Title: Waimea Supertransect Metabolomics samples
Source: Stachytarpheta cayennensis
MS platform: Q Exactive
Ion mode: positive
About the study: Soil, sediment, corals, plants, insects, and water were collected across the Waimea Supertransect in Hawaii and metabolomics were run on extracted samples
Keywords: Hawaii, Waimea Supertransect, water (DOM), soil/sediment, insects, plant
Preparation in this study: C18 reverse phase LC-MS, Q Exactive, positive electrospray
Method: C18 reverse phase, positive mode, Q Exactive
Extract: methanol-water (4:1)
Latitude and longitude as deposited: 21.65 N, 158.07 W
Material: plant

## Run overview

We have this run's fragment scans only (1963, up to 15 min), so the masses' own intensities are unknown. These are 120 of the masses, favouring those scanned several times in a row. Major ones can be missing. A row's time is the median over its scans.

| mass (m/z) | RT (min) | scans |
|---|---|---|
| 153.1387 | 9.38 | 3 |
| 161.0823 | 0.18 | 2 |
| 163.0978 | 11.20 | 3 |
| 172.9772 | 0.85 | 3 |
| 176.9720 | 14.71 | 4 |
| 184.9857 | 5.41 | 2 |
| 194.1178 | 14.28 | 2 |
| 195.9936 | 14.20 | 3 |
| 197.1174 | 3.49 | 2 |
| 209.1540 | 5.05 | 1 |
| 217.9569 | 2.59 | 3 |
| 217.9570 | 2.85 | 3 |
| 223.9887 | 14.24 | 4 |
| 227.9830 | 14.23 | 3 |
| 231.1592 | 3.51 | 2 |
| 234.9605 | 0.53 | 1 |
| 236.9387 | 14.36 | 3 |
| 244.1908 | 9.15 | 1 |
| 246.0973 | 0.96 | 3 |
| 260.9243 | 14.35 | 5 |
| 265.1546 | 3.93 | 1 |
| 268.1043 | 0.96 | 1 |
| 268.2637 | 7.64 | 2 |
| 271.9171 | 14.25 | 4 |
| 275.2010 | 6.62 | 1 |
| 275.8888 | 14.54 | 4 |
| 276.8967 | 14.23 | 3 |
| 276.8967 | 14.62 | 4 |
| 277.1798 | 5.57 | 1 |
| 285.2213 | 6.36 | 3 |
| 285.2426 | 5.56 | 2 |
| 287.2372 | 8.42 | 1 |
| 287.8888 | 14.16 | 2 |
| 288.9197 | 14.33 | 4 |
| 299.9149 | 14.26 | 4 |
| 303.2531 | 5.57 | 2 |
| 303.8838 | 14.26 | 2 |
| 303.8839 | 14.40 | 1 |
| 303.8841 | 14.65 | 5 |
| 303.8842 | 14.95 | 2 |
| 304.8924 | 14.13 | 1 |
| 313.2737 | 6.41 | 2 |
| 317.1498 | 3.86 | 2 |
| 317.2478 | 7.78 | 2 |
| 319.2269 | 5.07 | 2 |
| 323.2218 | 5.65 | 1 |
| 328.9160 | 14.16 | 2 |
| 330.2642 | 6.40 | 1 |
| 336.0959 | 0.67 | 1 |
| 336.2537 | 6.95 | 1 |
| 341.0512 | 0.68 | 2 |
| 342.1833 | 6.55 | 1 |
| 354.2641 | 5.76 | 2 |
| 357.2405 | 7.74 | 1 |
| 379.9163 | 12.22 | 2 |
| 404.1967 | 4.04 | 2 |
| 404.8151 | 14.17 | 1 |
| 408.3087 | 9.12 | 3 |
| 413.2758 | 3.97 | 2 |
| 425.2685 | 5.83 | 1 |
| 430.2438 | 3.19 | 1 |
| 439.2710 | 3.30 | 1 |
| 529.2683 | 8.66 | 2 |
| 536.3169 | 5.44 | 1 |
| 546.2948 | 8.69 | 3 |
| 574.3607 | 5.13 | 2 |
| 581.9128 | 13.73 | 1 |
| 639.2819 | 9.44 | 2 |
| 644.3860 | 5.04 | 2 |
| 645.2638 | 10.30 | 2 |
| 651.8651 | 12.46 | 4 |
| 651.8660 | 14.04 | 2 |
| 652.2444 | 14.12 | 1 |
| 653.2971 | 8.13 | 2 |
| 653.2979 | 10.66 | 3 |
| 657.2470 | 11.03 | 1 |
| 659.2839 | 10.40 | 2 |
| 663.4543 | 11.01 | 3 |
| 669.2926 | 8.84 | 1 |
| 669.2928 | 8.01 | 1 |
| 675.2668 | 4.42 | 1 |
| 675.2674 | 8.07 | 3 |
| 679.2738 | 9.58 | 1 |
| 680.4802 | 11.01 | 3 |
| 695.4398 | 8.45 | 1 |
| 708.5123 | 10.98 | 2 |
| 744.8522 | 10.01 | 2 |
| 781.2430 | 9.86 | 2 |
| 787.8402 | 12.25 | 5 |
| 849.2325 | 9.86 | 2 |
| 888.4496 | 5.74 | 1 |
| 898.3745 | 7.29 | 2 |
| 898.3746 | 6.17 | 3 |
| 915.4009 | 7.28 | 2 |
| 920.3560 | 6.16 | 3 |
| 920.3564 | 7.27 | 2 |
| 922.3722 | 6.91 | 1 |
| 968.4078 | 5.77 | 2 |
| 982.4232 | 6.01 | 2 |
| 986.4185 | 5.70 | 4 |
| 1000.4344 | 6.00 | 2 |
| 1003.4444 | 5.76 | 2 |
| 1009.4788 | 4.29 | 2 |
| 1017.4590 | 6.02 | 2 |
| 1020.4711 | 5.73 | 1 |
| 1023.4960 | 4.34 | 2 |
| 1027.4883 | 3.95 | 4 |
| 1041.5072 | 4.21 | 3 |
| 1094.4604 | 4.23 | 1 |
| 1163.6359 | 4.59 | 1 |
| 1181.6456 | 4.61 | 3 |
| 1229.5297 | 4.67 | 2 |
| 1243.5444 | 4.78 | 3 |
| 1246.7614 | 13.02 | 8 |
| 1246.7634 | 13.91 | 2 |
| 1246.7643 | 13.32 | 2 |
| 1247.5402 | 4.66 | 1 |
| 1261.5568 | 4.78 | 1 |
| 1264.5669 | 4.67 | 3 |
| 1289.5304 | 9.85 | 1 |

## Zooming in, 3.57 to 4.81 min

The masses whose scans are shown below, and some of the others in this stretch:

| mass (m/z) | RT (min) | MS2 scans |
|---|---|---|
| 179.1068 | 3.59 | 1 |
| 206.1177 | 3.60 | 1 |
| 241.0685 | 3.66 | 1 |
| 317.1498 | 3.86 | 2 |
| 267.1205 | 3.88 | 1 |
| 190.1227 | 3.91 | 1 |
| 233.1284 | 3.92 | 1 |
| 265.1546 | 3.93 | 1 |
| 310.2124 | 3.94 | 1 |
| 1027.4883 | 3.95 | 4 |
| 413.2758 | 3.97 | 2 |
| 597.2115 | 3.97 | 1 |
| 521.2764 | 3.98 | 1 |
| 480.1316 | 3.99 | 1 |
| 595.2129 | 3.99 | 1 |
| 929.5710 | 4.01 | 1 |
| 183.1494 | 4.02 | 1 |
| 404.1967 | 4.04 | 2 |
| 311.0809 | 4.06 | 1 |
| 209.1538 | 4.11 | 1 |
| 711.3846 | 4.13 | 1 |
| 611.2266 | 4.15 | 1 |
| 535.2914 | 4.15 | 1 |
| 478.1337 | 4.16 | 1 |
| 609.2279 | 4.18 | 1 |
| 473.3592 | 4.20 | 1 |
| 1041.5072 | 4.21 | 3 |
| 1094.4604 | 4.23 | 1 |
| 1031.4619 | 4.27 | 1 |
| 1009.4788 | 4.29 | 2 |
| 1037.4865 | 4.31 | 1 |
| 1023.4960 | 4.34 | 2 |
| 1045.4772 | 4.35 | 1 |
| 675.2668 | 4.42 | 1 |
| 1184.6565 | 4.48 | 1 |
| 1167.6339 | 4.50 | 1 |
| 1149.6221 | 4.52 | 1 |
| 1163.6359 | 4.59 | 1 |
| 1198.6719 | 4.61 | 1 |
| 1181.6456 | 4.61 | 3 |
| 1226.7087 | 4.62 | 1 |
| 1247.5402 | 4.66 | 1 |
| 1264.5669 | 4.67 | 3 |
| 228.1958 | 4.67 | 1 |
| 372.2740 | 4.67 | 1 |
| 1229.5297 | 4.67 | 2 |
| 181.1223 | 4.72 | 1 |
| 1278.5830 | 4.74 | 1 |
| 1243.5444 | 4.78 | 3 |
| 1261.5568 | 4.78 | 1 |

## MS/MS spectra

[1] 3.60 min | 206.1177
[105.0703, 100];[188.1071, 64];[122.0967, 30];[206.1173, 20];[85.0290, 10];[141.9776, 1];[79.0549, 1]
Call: C12H16NO2+; most likely C12H15NO2 as [M+H]+. No structure assigned. Estimated probability 0.86.
Peak formulas, by exact mass: 85.0290 C4H5O2+; 105.0703 C8H9+; 122.0967 C8H12N+ loss of C4H4O2; 188.1071 C12H14NO+ loss of H2O; 206.1173 precursor
Chance of each structure for C12H15NO2 [M+H]+: 0.47 4-oxo-N-(2-phenylethyl)butanamide, O=CCCC(=O)NCCc1ccccc1; 0.53 something else

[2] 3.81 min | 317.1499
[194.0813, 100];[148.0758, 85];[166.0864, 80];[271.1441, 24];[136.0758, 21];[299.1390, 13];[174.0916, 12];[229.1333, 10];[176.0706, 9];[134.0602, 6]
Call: C17H21N2O4+; most likely C17H20N2O4 as [M+H]+. No structure assigned. Estimated probability 0.86.
Peak formulas, by exact mass: 134.0602 C8H8NO+; 136.0758 C8H10NO+; 148.0758 C9H10NO+; 166.0864 C9H12NO2+; 174.0916 C11H12NO+; 176.0706 C10H10NO2+; 194.0813 C10H12NO3+; 299.1390 C17H19N2O3+ loss of H2O
Chance of each structure for C17H20N2O4 [M+H]+: 0.13 Cc1c(C=O)[nH]c(Cc2[nH]c(C=O)c(C)c2CCC(=O)O)c1C (in silico); 0.03 Cc1c(C=O)[nH]c(Cc2[nH]c(C=O)c(CCC(=O)O)c2C)c1C (in silico); 0.84 something else

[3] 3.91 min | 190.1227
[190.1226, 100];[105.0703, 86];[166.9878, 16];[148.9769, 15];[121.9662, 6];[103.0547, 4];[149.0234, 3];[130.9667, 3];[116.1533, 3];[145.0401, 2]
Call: Ion formula C12H16NO+; adduct and structure open. Estimated probability 0.98.
Peak formulas, by exact mass: 103.0547 C8H7+ loss of C4H9NO; 105.0703 C8H9+ loss of C4H7NO; 190.1226 precursor

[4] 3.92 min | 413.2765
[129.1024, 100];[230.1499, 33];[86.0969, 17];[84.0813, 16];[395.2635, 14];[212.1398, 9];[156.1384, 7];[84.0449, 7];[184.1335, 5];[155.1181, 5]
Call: Ion formula probably C20H37N4O5+. Estimated probability 0.86. Class: Carboxylic acids and derivatives.
Peak formulas, by exact mass: 84.0449 C4H6NO+; 84.0813 C5H10N+; 86.0969 C5H12N+; 129.1024 C6H13N2O+; 155.1181 C8H15N2O+; 156.1384 C9H18NO+; 184.1335 C10H18NO2+; 212.1398 C10H18N3O2+; 230.1499 C10H20N3O3+

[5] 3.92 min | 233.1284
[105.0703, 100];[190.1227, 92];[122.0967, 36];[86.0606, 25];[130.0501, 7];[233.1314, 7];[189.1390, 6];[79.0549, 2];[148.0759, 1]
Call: Ion formula C13H17N2O2+; adduct and structure open. Estimated probability 0.99.
Peak formulas, by exact mass: 86.0606 C4H8NO+; 105.0703 C8H9+; 122.0967 C8H12N+; 189.1390 C12H17N2+ loss of CO2; 190.1227 C12H16NO+ loss of HNCO; 233.1314 precursor

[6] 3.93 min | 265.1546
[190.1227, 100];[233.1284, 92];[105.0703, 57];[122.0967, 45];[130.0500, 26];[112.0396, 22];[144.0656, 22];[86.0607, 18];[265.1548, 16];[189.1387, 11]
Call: Ion formula C14H21N2O3+; adduct and structure open. Estimated probability 0.99. Class: Carboxylic acids and derivatives.
Peak formulas, by exact mass: 86.0607 C4H8NO+; 105.0703 C8H9+; 112.0396 C5H6NO2+; 122.0967 C8H12N+; 130.0500 C5H8NO3+; 144.0656 C6H10NO3+; 189.1387 C12H17N2+ loss of C2H4O3; 190.1227 C12H16NO+ loss of C2H5NO2; 233.1284 C13H17N2O2+ loss of CH4O; 265.1548 precursor

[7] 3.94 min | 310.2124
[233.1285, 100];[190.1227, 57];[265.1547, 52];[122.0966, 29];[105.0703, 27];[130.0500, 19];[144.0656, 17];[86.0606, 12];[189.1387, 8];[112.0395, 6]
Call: Ion formula probably C16H28N3O3+. Estimated probability 0.78.
Peak formulas, by exact mass: 86.0606 C4H8NO+; 105.0703 C8H9+; 112.0395 C5H6NO2+; 122.0966 C8H12N+; 130.0500 C5H8NO3+; 144.0656 C6H10NO3+; 189.1387 C12H17N2+; 190.1227 C12H16NO+; 233.1285 C13H17N2O2+; 265.1547 C14H21N2O3+ loss of C2H7N
Chance of each structure for C16H24N2O3 [M+NH4]+: 0.21 propyl N-[4-oxo-4-(2-phenylethylamino)butyl]carbamate, CCCOC(=O)NCCCC(=O)NCCc1ccccc1; 0.06 ethyl N-[5-oxo-5-(2-phenylethylamino)pentyl]carbamate, CCOC(=O)NCCCCC(=O)NCCc1ccccc1; 0.73 something else

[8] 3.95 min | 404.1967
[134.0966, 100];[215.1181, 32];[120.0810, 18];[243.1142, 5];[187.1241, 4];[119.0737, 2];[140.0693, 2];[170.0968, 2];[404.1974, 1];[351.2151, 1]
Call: Candidate ion formulas, none certain: C24H26N3O3+, score 0.87. If right, neutral C24H25N3O3, [M+H]+. Assuming C24H26N3O3+: fragments: 243.1142 C14H15N2O2+, 215.1181 C13H15N2O+, 187.1241 C12H15N2+, 134.0966 C9H12N+, 120.0810 C8H10N+.

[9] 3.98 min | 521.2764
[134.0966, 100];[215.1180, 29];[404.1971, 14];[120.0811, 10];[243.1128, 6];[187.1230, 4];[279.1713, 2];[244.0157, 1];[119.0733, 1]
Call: Ion formula probably C29H37N4O5+. Estimated probability 0.82. Class: Carboxylic acids and derivatives.
Peak formulas, by exact mass: 120.0811 C8H10N+; 134.0966 C9H12N+; 187.1230 C12H15N2+; 215.1180 C13H15N2O+; 243.1128 C14H15N2O2+; 404.1971 C24H26N3O3+
Chance of each structure for C29H36N4O5 [M+H]+: 0.11 CCC(C)C1NC(=O)C2C(CCN2C(=O)C(Cc2ccccc2)NC)Oc2ccc(O)c(c2)C=CNC1=O; 0.89 something else

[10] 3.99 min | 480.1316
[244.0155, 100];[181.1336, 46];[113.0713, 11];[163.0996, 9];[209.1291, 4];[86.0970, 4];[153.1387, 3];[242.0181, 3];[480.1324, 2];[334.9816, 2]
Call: Unassigned.

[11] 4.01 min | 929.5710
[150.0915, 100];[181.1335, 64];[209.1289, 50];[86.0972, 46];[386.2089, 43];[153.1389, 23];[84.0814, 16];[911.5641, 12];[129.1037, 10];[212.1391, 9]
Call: Mass differences fit H2O to 911.5641.

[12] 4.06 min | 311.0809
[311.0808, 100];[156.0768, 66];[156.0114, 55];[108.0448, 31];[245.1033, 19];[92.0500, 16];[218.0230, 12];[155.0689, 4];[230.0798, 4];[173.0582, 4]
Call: [M+H]+ of Sulfadimethoxine (C12H14N4O4S); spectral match. COc1cc(NS(=O)(=O)c2ccc(N)cc2)nc(OC)n1. (Benzenoids / Benzene and substituted derivatives).
Peak formulas, by exact mass: 92.0500 C6H6N+ (*c1ccc(N)cc1); 108.0448 C6H6NO+; 156.0114 C6H6NO2S+ (*S(=O)(=O)c1ccc(N)cc1); 156.0768 C6H10N3O2+ (*Nc1cc(OC)nc(OC)n1); 218.0230 C6H8N3O4S+ (*S(=O)(=O)Nc1cc(OC)nc(OC)n1); 245.1033 C12H13N4O2+ loss of H2O2S; 311.0808 precursor

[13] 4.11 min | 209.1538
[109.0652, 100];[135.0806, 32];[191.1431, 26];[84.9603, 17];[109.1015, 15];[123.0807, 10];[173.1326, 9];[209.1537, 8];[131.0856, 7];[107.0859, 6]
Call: C13H21O2+; most likely C13H20O2 as [M+H]+. No structure assigned. Estimated probability 0.84.
Peak formulas, by exact mass: 107.0859 C8H11+; 109.0652 C7H9O+; 109.1015 C8H13+; 123.0807 C8H11O+ loss of C5H10O; 131.0856 C10H11+; 135.0806 C9H11O+ loss of C4H10O; 173.1326 C13H17+ loss of 2 H2O; 191.1431 C13H19O+ loss of H2O; 209.1537 precursor

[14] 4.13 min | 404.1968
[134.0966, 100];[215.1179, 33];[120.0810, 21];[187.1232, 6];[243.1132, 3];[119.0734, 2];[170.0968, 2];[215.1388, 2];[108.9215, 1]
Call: Formula only (level 4): C24H25N3O3, [M+H]+.
Peak formulas, by exact mass: 120.0810 C8H10N+; 134.0966 C9H12N+; 187.1232 C12H15N2+; 215.1179 C13H15N2O+

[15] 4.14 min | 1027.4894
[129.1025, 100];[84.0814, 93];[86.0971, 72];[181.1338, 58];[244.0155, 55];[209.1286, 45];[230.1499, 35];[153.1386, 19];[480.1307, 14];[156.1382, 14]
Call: No confident match or formula.

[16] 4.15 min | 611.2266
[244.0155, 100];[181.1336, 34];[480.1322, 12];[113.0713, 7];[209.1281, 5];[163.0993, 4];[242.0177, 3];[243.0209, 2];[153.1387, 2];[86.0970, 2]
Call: Ion formula probably C31H38NaO11+. What was isolated is the M+2 isotope of that ion. Estimated probability 0.53.

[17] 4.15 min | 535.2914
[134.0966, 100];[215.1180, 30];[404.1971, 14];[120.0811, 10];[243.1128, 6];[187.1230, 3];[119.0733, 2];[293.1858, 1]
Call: Candidate ion formulas, none certain: C30H39N4O5+, score 0.18.

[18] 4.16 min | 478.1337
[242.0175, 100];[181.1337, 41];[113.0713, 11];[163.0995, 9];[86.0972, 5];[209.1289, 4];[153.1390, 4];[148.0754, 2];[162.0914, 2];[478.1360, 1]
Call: Ion formula probably C22H24NO11+. A better scan would help confirm this. Much of the strong signal is not assigned to this ion.

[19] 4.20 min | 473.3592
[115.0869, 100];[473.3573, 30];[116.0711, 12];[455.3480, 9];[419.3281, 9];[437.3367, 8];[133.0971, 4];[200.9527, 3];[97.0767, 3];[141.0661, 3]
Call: C25H49N2O6+; most likely C25H48N2O6 as [M+H]+. No structure assigned. Estimated probability 0.92. Class: Carboxylic acids and derivatives.
Peak formulas, by exact mass: 115.0869 C5H11N2O+; 116.0711 C5H10NO2+; 133.0971 C5H13N2O2+; 419.3281 C25H43N2O3+ loss of 3 H2O; 455.3480 C25H47N2O5+ loss of H2O; 473.3573 precursor
Chance of each structure for C25H48N2O6 [M+H]+: 0.07 NCCCC(NC(=O)CC(O)CCCCCCCCCCCCCCCCC(=O)O)C(=O)O (in silico); 0.04 CCCCCC(O)CCC1C(O)CC(O)C1CCCCCCC(=O)NC(CCCN)C(=O)O (in silico); 0.89 something else

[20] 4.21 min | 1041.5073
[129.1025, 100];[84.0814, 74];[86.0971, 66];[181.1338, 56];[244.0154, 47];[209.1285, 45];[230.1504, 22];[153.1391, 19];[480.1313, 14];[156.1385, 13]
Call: Not annotated.

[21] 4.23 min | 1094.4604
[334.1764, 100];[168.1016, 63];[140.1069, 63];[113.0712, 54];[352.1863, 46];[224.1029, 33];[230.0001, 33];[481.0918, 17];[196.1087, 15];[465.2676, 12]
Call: Not annotated.

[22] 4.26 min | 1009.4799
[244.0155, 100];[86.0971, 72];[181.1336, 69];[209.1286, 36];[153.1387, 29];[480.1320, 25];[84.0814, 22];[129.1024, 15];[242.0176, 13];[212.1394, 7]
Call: Not annotated.

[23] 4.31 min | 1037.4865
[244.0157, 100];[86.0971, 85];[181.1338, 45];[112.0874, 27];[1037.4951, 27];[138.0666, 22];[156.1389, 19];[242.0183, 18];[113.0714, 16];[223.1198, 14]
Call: Not annotated.

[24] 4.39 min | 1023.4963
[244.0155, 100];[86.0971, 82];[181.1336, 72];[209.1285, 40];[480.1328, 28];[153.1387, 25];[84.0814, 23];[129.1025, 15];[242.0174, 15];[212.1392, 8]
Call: No confident match or formula.

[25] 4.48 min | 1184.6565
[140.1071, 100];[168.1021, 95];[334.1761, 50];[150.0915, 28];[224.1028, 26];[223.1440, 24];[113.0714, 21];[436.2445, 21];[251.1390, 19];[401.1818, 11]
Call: No confident match or formula.

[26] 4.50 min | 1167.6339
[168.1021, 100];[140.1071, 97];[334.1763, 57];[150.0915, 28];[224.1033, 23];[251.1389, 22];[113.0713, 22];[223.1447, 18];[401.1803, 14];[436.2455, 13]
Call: Not annotated.

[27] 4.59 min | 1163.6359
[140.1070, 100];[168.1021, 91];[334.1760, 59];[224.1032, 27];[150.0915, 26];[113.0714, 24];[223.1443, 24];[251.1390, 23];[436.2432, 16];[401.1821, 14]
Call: Not annotated.

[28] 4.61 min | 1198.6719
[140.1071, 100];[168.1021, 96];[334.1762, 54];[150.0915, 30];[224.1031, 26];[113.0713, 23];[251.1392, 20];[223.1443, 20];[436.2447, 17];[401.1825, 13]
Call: Unassigned.

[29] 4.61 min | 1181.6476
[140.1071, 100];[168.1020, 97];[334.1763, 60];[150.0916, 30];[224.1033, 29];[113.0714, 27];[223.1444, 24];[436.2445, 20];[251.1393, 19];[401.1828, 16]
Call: Not annotated.

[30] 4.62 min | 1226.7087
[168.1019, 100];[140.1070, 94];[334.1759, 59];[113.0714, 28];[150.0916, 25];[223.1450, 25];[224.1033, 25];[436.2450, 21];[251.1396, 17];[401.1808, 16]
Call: Not annotated.

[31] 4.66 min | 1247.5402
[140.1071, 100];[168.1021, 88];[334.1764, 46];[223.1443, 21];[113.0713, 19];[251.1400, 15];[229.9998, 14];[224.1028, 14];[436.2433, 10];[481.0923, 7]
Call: No annotation.

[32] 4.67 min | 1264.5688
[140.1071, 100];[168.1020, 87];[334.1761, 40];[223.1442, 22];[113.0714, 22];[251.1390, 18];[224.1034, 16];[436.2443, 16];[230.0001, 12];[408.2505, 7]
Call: No confident match or formula.

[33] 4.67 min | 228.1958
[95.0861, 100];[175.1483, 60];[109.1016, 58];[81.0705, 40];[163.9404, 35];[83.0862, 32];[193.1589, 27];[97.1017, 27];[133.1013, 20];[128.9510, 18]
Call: Ion formula C13H26NO2+; adduct and structure open. Estimated probability 1.00. Class: Fatty Acyls.
Peak formulas, by exact mass: 81.0705 C6H9+; 83.0862 C6H11+; 95.0861 C7H11+; 97.1017 C7H13+; 109.1016 C8H13+; 133.1013 C10H13+; 175.1483 C13H19+ loss of 2 H2O + NH3; 193.1589 C13H21O+ loss of H2O + NH3

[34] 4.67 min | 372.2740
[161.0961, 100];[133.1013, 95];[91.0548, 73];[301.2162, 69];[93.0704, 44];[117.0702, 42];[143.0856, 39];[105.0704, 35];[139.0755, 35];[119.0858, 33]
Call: C20H38NO5+; most likely C20H34O5 as [M+NH4]+. No structure assigned. Estimated probability 0.92. Class: Fatty Acyls.
Peak formulas, by exact mass: 91.0548 C7H7+; 93.0704 C7H9+; 105.0704 C8H9+; 117.0702 C9H9+; 119.0858 C9H11+; 133.1013 C10H13+; 139.0755 C8H11O2+; 143.0856 C11H11+; 161.0961 C11H13O+; 301.2162 C20H29O2+
Chance of each structure for C20H34O5 [M+NH4]+: 0.35 13,14-dihydro-15-keto-PGF2alpha (LMFA03010027), CCCCCC(=O)CCC1C(O)CC(O)C1CC=CCCCC(=O)O; 0.65 something else

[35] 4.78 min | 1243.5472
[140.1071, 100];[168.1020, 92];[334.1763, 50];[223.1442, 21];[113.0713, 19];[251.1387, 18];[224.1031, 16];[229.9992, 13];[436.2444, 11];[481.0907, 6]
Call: Unassigned.

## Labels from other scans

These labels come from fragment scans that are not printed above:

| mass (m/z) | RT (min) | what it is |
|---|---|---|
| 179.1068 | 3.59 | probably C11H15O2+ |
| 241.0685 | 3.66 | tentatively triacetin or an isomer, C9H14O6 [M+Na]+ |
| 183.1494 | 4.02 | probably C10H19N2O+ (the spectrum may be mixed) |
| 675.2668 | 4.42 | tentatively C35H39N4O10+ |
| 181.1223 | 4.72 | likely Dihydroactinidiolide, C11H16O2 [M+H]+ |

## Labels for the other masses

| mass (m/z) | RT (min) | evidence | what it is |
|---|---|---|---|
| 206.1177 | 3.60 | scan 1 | probably C12H15NO2 [M+H]+ |
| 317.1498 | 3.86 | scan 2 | probably C17H20N2O4 [M+H]+ |
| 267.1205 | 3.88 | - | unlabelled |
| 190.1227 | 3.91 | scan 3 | C12H16NO+ |
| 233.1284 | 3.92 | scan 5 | C13H17N2O2+ |
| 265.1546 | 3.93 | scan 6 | C14H21N2O3+ |
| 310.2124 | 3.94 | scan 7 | tentatively C16H28N3O3+ |
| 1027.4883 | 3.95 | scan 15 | unlabelled |
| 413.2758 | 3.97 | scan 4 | tentatively C20H37N4O5+ |
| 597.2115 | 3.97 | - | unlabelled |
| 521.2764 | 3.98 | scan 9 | tentatively C29H37N4O5+ |
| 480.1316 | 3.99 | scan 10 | unlabelled |
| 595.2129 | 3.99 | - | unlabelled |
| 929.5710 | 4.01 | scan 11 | unlabelled |
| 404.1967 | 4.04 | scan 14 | probably C24H25N3O3 [M+H]+ |
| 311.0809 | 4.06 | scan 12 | putatively Sulfadimethoxine, C12H14N4O4S [M+H]+, often an added standard |
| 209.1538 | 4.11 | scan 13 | probably C13H20O2 [M+H]+ |
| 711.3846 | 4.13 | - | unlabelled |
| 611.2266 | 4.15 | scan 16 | perhaps an isotope peak of C31H38NaO11+ |
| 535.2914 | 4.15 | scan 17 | unlabelled |
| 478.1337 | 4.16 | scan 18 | tentatively C22H24NO11+ (the spectrum may be mixed) |
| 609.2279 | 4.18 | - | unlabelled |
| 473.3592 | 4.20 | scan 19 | probably C25H48N2O6 [M+H]+ |
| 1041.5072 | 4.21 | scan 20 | unlabelled |
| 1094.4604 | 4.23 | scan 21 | unlabelled |
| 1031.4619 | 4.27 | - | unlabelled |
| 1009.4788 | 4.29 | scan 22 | unlabelled |
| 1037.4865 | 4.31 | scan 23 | unlabelled |
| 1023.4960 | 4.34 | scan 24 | unlabelled |
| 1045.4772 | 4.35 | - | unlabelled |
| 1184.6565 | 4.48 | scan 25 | unlabelled |
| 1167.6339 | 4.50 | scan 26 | unlabelled |
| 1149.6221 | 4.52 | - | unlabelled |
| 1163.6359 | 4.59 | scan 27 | unlabelled |
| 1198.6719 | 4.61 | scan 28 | unlabelled |
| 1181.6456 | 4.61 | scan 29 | unlabelled |
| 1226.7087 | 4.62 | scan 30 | unlabelled |
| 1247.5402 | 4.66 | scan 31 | unlabelled |
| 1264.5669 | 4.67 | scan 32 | unlabelled |
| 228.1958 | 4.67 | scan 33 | C13H26NO2+ |
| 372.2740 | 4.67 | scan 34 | probably C20H34O5 [M+NH4]+ |
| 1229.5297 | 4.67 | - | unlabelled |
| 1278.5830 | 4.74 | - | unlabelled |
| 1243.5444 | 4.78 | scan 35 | unlabelled |
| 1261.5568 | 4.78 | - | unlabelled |